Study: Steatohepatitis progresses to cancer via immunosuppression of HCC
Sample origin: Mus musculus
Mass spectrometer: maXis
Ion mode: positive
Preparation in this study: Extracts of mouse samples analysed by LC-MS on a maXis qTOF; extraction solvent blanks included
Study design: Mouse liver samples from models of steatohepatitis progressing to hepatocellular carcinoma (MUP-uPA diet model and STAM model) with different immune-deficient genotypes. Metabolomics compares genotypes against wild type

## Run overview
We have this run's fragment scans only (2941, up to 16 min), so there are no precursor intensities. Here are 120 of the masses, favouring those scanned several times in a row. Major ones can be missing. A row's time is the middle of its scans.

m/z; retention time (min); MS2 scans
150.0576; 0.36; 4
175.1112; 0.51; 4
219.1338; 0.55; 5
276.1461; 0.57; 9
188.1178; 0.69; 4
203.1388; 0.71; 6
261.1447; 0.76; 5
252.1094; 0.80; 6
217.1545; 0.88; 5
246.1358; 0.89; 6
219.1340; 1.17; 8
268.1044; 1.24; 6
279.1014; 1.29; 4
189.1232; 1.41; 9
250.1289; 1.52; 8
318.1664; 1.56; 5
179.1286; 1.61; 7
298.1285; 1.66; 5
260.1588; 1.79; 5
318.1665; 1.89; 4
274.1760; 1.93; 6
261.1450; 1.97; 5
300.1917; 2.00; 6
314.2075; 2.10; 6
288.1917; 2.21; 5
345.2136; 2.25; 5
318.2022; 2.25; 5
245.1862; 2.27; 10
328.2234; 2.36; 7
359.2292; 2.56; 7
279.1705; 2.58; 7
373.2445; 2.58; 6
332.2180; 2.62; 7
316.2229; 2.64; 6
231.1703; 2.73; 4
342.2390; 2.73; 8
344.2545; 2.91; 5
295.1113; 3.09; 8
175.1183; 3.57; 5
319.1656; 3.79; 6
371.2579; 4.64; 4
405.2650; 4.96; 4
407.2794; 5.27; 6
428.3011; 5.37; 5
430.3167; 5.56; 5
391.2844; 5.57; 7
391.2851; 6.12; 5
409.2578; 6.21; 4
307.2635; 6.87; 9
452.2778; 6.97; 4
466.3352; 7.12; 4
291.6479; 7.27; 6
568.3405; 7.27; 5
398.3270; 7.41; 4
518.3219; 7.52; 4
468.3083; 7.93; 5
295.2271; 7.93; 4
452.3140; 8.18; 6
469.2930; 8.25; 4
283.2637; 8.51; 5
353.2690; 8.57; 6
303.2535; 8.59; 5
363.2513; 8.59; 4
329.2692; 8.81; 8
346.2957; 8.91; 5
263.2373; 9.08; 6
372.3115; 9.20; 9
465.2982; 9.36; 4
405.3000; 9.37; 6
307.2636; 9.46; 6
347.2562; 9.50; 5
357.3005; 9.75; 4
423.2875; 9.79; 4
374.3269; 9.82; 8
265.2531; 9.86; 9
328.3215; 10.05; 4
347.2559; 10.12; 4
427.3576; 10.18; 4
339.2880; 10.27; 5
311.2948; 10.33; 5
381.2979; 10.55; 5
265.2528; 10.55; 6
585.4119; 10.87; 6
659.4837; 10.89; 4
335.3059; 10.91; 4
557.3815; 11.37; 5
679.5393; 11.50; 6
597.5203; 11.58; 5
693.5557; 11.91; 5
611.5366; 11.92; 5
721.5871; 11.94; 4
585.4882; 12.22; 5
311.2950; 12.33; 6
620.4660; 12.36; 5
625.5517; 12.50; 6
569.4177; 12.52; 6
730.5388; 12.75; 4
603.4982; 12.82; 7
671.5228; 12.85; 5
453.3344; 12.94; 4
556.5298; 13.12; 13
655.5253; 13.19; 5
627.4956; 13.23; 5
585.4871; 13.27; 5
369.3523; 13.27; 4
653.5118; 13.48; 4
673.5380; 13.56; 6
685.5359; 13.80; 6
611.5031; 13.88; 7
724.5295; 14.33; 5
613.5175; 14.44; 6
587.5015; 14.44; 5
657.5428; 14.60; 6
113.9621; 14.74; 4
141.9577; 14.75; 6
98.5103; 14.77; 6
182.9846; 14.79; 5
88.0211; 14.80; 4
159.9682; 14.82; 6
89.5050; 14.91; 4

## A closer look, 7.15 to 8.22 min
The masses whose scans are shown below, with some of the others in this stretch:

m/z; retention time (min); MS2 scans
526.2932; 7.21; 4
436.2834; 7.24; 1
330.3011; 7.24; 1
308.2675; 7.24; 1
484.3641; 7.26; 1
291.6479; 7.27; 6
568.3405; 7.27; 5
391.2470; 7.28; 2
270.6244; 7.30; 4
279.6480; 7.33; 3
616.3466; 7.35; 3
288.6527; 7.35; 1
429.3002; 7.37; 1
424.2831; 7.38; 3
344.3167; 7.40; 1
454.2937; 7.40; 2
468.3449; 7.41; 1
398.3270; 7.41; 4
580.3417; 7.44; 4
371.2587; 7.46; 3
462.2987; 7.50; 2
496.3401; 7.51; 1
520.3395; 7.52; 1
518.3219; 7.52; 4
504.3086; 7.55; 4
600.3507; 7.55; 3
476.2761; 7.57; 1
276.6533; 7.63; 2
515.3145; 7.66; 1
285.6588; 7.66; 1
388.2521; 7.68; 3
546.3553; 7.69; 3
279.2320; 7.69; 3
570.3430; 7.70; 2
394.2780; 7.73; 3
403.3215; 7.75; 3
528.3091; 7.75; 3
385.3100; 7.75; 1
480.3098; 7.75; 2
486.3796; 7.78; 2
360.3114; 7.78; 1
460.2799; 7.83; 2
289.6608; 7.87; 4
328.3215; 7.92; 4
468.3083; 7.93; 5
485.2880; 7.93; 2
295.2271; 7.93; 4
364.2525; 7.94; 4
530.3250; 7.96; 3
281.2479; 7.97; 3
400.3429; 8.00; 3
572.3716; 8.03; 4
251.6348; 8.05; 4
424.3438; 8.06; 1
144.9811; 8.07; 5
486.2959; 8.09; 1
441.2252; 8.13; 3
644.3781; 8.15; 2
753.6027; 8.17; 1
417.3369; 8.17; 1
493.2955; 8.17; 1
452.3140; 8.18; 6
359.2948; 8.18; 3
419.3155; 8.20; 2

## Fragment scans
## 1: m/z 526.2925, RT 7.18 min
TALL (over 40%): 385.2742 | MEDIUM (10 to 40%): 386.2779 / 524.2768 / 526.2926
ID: Level 3: LPE 22:6 | C27H44NO7P | [M+H]+.

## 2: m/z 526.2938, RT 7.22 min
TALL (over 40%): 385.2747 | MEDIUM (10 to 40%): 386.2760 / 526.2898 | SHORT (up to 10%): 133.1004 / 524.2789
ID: Lipid: LPE 22:6 (C27H44NO7P, [M+H]+).

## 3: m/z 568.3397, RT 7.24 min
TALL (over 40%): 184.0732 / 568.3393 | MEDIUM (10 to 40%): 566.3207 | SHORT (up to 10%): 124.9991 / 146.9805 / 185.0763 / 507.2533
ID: Composition C30H51NO7P+; not identified further. Confidence 0.99.

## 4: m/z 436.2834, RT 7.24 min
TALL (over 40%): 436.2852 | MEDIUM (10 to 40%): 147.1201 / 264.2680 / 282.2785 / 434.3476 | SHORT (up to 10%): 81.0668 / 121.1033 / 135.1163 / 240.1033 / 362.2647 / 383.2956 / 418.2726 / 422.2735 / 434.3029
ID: Fragments with one fitting formula: 135.1163 C10H15+. Formula: undetermined. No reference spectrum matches.

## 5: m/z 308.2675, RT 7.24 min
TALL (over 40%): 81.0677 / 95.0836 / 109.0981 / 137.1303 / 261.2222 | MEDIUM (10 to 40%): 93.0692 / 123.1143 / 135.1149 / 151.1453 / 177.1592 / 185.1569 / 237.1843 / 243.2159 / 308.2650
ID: Fragments with one fitting formula: 93.0692 C7H9+. Formula: undetermined. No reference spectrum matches.

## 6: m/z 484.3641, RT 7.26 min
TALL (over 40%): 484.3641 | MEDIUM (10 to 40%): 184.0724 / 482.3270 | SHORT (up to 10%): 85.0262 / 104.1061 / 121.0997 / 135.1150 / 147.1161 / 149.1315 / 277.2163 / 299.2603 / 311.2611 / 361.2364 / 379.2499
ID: Fragments with one fitting formula: 149.1315 C11H17+, 147.1161 C11H15+, 104.1061 C5H14NO+. Formula: undetermined. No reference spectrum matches.

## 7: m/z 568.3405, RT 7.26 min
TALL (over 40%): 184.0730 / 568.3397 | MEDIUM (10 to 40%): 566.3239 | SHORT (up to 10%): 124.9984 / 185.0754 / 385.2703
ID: Composition C30H51NO7P+; not identified further. Confidence 0.99.

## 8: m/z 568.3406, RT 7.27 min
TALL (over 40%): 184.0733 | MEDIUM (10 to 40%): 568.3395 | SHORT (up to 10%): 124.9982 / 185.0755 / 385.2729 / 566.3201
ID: Composition C30H51NO7P+; not identified further. Confidence 0.99.

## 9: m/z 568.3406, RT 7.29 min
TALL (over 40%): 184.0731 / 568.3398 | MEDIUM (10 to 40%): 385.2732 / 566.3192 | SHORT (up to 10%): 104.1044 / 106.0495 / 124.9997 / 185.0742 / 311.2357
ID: Peaks explained: 385.2732 C25H37O3+, 311.2357 C22H31O+, 184.0731 C5H15NO4P+, 124.9997 C2H6O4P+, 106.0495 C3H8NO3+. Composition C30H51NO7P+; not identified further. Confidence 0.99.

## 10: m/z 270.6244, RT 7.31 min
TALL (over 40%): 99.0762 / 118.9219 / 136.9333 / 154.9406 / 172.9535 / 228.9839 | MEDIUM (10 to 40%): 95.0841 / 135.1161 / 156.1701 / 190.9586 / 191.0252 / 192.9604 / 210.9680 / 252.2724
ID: Likely inorganic or metal-containing ion. This scan alone may not settle the call. Confidence 0.78.

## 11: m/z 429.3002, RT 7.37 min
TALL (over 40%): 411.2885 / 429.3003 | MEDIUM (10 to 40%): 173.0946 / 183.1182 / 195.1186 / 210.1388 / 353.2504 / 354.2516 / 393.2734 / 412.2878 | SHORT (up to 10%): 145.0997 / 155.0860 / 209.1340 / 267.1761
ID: Neutral losses: H2O to 411.2885. Composition C27H41O4+; not identified further. This scan alone may not settle the call.

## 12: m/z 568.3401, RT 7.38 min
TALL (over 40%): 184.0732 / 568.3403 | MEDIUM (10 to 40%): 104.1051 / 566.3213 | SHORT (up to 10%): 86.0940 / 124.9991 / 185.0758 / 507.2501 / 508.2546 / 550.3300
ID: Lipid: LPC 22:6 (C30H50NO7P, [M+H]+).

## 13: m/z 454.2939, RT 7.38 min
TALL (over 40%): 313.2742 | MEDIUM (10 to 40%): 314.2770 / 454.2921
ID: Lipid: LPE 16:0 (C21H44NO7P, [M+H]+).

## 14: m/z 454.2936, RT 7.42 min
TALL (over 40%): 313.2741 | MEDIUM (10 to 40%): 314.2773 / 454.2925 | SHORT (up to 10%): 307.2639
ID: lysophosphatidylethanolamine; LPE 16:0; C21H44NO7P; [M+H]+.

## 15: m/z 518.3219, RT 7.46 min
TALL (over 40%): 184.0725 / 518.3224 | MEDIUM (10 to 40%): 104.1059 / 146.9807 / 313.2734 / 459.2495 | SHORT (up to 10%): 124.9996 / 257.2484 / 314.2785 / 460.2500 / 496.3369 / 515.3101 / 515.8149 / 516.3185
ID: Composition C24H50NNaO7P+; not identified further. Confidence 1.00.

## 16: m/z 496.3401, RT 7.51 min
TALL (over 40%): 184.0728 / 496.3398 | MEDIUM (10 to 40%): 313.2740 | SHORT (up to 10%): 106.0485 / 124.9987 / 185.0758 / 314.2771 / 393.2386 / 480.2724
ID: Composition C24H51NO7P+; not identified further. Confidence 1.00.

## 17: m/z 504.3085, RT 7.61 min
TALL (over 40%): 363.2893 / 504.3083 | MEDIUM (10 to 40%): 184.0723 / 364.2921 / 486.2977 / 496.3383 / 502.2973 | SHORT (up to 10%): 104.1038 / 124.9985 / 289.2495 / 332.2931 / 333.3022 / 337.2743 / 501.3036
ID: Assigned product ions: 486.2977 C25H45NO6P+, 363.2893 C23H39O3+, 332.2931 C22H38NO+, 184.0723 C5H15NO4P+. Composition C25H47NO7P+; not identified further. Confidence 0.90.

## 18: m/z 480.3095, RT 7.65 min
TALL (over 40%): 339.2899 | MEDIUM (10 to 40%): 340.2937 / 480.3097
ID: Level 3: LPE 18:1 | C23H46NO7P | [M+H]+.

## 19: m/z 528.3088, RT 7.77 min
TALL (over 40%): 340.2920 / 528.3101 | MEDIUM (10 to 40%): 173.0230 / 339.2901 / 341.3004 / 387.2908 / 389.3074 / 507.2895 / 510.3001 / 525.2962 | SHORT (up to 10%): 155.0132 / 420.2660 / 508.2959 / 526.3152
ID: Formula: undetermined. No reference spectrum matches.

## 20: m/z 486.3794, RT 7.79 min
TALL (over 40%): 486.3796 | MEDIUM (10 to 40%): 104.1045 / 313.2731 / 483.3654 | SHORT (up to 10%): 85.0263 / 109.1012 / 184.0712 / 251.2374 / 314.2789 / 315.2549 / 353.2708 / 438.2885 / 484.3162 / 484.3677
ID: Fragments with one fitting formula: 109.1012 C8H13+. Formula: undetermined. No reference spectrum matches.

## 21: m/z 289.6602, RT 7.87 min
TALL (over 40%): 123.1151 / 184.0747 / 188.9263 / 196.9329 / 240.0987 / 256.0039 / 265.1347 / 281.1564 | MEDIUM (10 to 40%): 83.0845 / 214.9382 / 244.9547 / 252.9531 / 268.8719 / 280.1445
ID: Fragments with one fitting formula: 83.0845 C6H11+. Formula: undetermined. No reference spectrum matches.

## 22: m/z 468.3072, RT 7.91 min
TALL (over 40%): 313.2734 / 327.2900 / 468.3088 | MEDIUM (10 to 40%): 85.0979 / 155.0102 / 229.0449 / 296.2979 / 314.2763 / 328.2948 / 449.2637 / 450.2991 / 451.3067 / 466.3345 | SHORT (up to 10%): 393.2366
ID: Fragments: 313.2734 C19H37O3+, 155.0102 C3H8O5P+. Lipid: LPE 17:0 (C22H46NO7P, [M+H]+).

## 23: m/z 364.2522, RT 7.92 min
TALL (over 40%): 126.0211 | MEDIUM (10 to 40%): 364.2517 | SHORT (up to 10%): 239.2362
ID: Tentatively Tau-C16:0, CCCCCCCCCCCCCCCC(=O)NCCS(=O)(=O)O or a related isomer (C18H37NO4S, [M+H]+). This scan alone may not settle the call. Confidence 0.69.
Candidates for C18H37NO4S [M+H]+, with the chance of each:
  Tau-C16:0, CCCCCCCCCCCCCCCC(=O)NCCS(=O)(=O)O, p=31%
  none of these, p=69%

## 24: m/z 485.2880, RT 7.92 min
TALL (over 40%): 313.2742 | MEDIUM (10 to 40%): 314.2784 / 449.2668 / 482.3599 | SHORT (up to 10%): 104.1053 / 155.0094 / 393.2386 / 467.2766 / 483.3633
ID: Composition C22H46O9P+; not identified further. This scan alone may not settle the call.

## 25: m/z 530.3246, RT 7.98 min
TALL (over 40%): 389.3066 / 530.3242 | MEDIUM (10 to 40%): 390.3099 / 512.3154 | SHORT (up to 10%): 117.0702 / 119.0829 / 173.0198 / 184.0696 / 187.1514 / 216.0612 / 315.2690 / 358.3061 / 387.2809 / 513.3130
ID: Composition C27H49NO7P+; not identified further. This scan alone may not settle the call.

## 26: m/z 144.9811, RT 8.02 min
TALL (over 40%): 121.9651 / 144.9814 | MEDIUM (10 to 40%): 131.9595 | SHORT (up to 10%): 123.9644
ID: Likely inorganic or metal-containing ion. Confidence 0.80.

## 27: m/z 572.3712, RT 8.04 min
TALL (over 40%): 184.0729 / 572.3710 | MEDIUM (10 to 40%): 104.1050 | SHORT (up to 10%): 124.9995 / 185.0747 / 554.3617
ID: Lipid LPC 22:4 (C30H54NO7P, [M+H]+), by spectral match.

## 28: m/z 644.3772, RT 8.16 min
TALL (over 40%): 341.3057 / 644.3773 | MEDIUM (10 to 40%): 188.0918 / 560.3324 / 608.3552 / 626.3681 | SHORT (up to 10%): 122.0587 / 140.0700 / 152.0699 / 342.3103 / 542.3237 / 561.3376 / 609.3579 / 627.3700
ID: Peaks explained: 560.3324 C28H51NO8P+, 188.0918 C8H14NO4+. Likely formula C29H58NO12P ([M+H]+, ion C29H59NO12P+). Confidence 0.93.
Candidates for C29H58NO12P [M+H]+, with the chance of each:
  CCCCCCCCCCCCCCCCCC(=O)OCC(O)COP(=O)(O)OCCNCC1(O)OCC(O)C(O)C1O, p=32%
  CCCCCCCCCCCCCCCCCC(=O)OC(CO)COP(=O)(O)OCCNCC1(O)OCC(O)C(O)C1O, p=17%
  none of these, p=51%

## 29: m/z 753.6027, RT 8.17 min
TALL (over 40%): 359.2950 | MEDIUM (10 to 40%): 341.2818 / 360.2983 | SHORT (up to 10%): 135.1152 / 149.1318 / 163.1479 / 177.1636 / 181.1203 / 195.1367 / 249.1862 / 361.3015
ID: Tentative composition C48H81O6+. This scan alone may not settle the call.

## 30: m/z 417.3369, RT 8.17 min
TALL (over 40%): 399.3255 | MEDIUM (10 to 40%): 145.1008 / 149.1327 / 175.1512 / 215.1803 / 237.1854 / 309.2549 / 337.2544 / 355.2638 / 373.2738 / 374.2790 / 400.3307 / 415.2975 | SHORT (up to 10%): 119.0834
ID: Neutral losses: H2O to 399.3255. Assigned ions: 399.3255 C27H43O2+, 149.1327 C11H17+, 145.1008 C11H13+. Composition C27H45O3+; not identified further.

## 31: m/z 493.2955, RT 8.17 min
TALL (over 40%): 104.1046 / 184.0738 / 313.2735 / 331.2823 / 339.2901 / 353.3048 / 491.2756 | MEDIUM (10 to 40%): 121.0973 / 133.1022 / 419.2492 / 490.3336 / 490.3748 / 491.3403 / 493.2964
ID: Formula: undetermined. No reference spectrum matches.

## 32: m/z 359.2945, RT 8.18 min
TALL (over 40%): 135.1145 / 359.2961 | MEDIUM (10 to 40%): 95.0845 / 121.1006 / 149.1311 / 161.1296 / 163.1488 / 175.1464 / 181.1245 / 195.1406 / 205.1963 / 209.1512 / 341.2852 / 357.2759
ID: Fragments with one fitting formula: 149.1311 C11H17+, 121.1006 C9H13+, 95.0845 C7H11+. Formula: undetermined. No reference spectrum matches.

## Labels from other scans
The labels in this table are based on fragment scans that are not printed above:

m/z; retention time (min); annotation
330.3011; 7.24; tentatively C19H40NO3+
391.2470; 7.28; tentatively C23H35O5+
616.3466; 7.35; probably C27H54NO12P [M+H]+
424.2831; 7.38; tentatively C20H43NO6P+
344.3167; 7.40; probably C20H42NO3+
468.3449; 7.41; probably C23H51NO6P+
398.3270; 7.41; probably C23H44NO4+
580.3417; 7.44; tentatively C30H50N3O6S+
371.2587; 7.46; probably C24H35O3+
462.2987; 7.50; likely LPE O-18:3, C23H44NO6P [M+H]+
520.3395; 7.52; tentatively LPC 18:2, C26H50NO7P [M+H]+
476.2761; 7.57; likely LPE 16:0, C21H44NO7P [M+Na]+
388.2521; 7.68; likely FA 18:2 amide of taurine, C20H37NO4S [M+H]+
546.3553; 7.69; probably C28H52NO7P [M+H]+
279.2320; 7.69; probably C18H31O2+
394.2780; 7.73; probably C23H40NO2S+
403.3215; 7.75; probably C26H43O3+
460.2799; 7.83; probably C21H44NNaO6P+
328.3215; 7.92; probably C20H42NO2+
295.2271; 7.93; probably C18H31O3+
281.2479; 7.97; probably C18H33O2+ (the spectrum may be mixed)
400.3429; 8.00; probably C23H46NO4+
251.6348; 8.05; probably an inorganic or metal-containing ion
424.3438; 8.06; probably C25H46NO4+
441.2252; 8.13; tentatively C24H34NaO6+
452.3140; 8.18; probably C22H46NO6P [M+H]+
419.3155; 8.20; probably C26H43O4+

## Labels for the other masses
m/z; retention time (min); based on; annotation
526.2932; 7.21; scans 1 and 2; LPE 22:6, C27H44NO7P [M+H]+
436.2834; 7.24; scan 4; no label
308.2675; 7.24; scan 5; no label
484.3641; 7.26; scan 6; no label
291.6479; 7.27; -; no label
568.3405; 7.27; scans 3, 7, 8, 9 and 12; LPC 22:6, C30H50NO7P [M+H]+
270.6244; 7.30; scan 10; probably an inorganic or metal-containing ion
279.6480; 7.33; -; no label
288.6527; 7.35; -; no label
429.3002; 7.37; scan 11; probably C27H41O4+
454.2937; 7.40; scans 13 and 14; LPE 16:0, C21H44NO7P [M+H]+
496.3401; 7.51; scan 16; C24H51NO7P+
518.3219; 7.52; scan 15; C24H50NNaO7P+
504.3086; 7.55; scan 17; C25H47NO7P+
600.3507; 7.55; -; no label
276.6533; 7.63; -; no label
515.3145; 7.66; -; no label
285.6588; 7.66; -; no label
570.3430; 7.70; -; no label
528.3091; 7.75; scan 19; no label
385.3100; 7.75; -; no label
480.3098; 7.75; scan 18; LPE 18:1, C23H46NO7P [M+H]+
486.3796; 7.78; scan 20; no label
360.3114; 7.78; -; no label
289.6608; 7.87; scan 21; no label
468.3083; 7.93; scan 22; LPE 17:0, C22H46NO7P [M+H]+
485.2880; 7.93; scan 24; probably C22H46O9P+
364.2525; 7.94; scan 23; tentatively Tau-C16:0 or an isomer, C18H37NO4S [M+H]+
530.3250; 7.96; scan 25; probably C27H49NO7P+
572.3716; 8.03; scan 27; putatively LPC 22:4, C30H54NO7P [M+H]+
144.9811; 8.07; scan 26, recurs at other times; probably an inorganic or metal-containing ion (perhaps background, or a peak's tail)
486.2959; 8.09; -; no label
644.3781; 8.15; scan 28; probably C29H58NO12P [M+H]+
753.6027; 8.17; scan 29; tentatively C48H81O6+
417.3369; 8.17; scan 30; probably C27H45O3+
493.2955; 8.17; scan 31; no label
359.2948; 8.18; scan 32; no label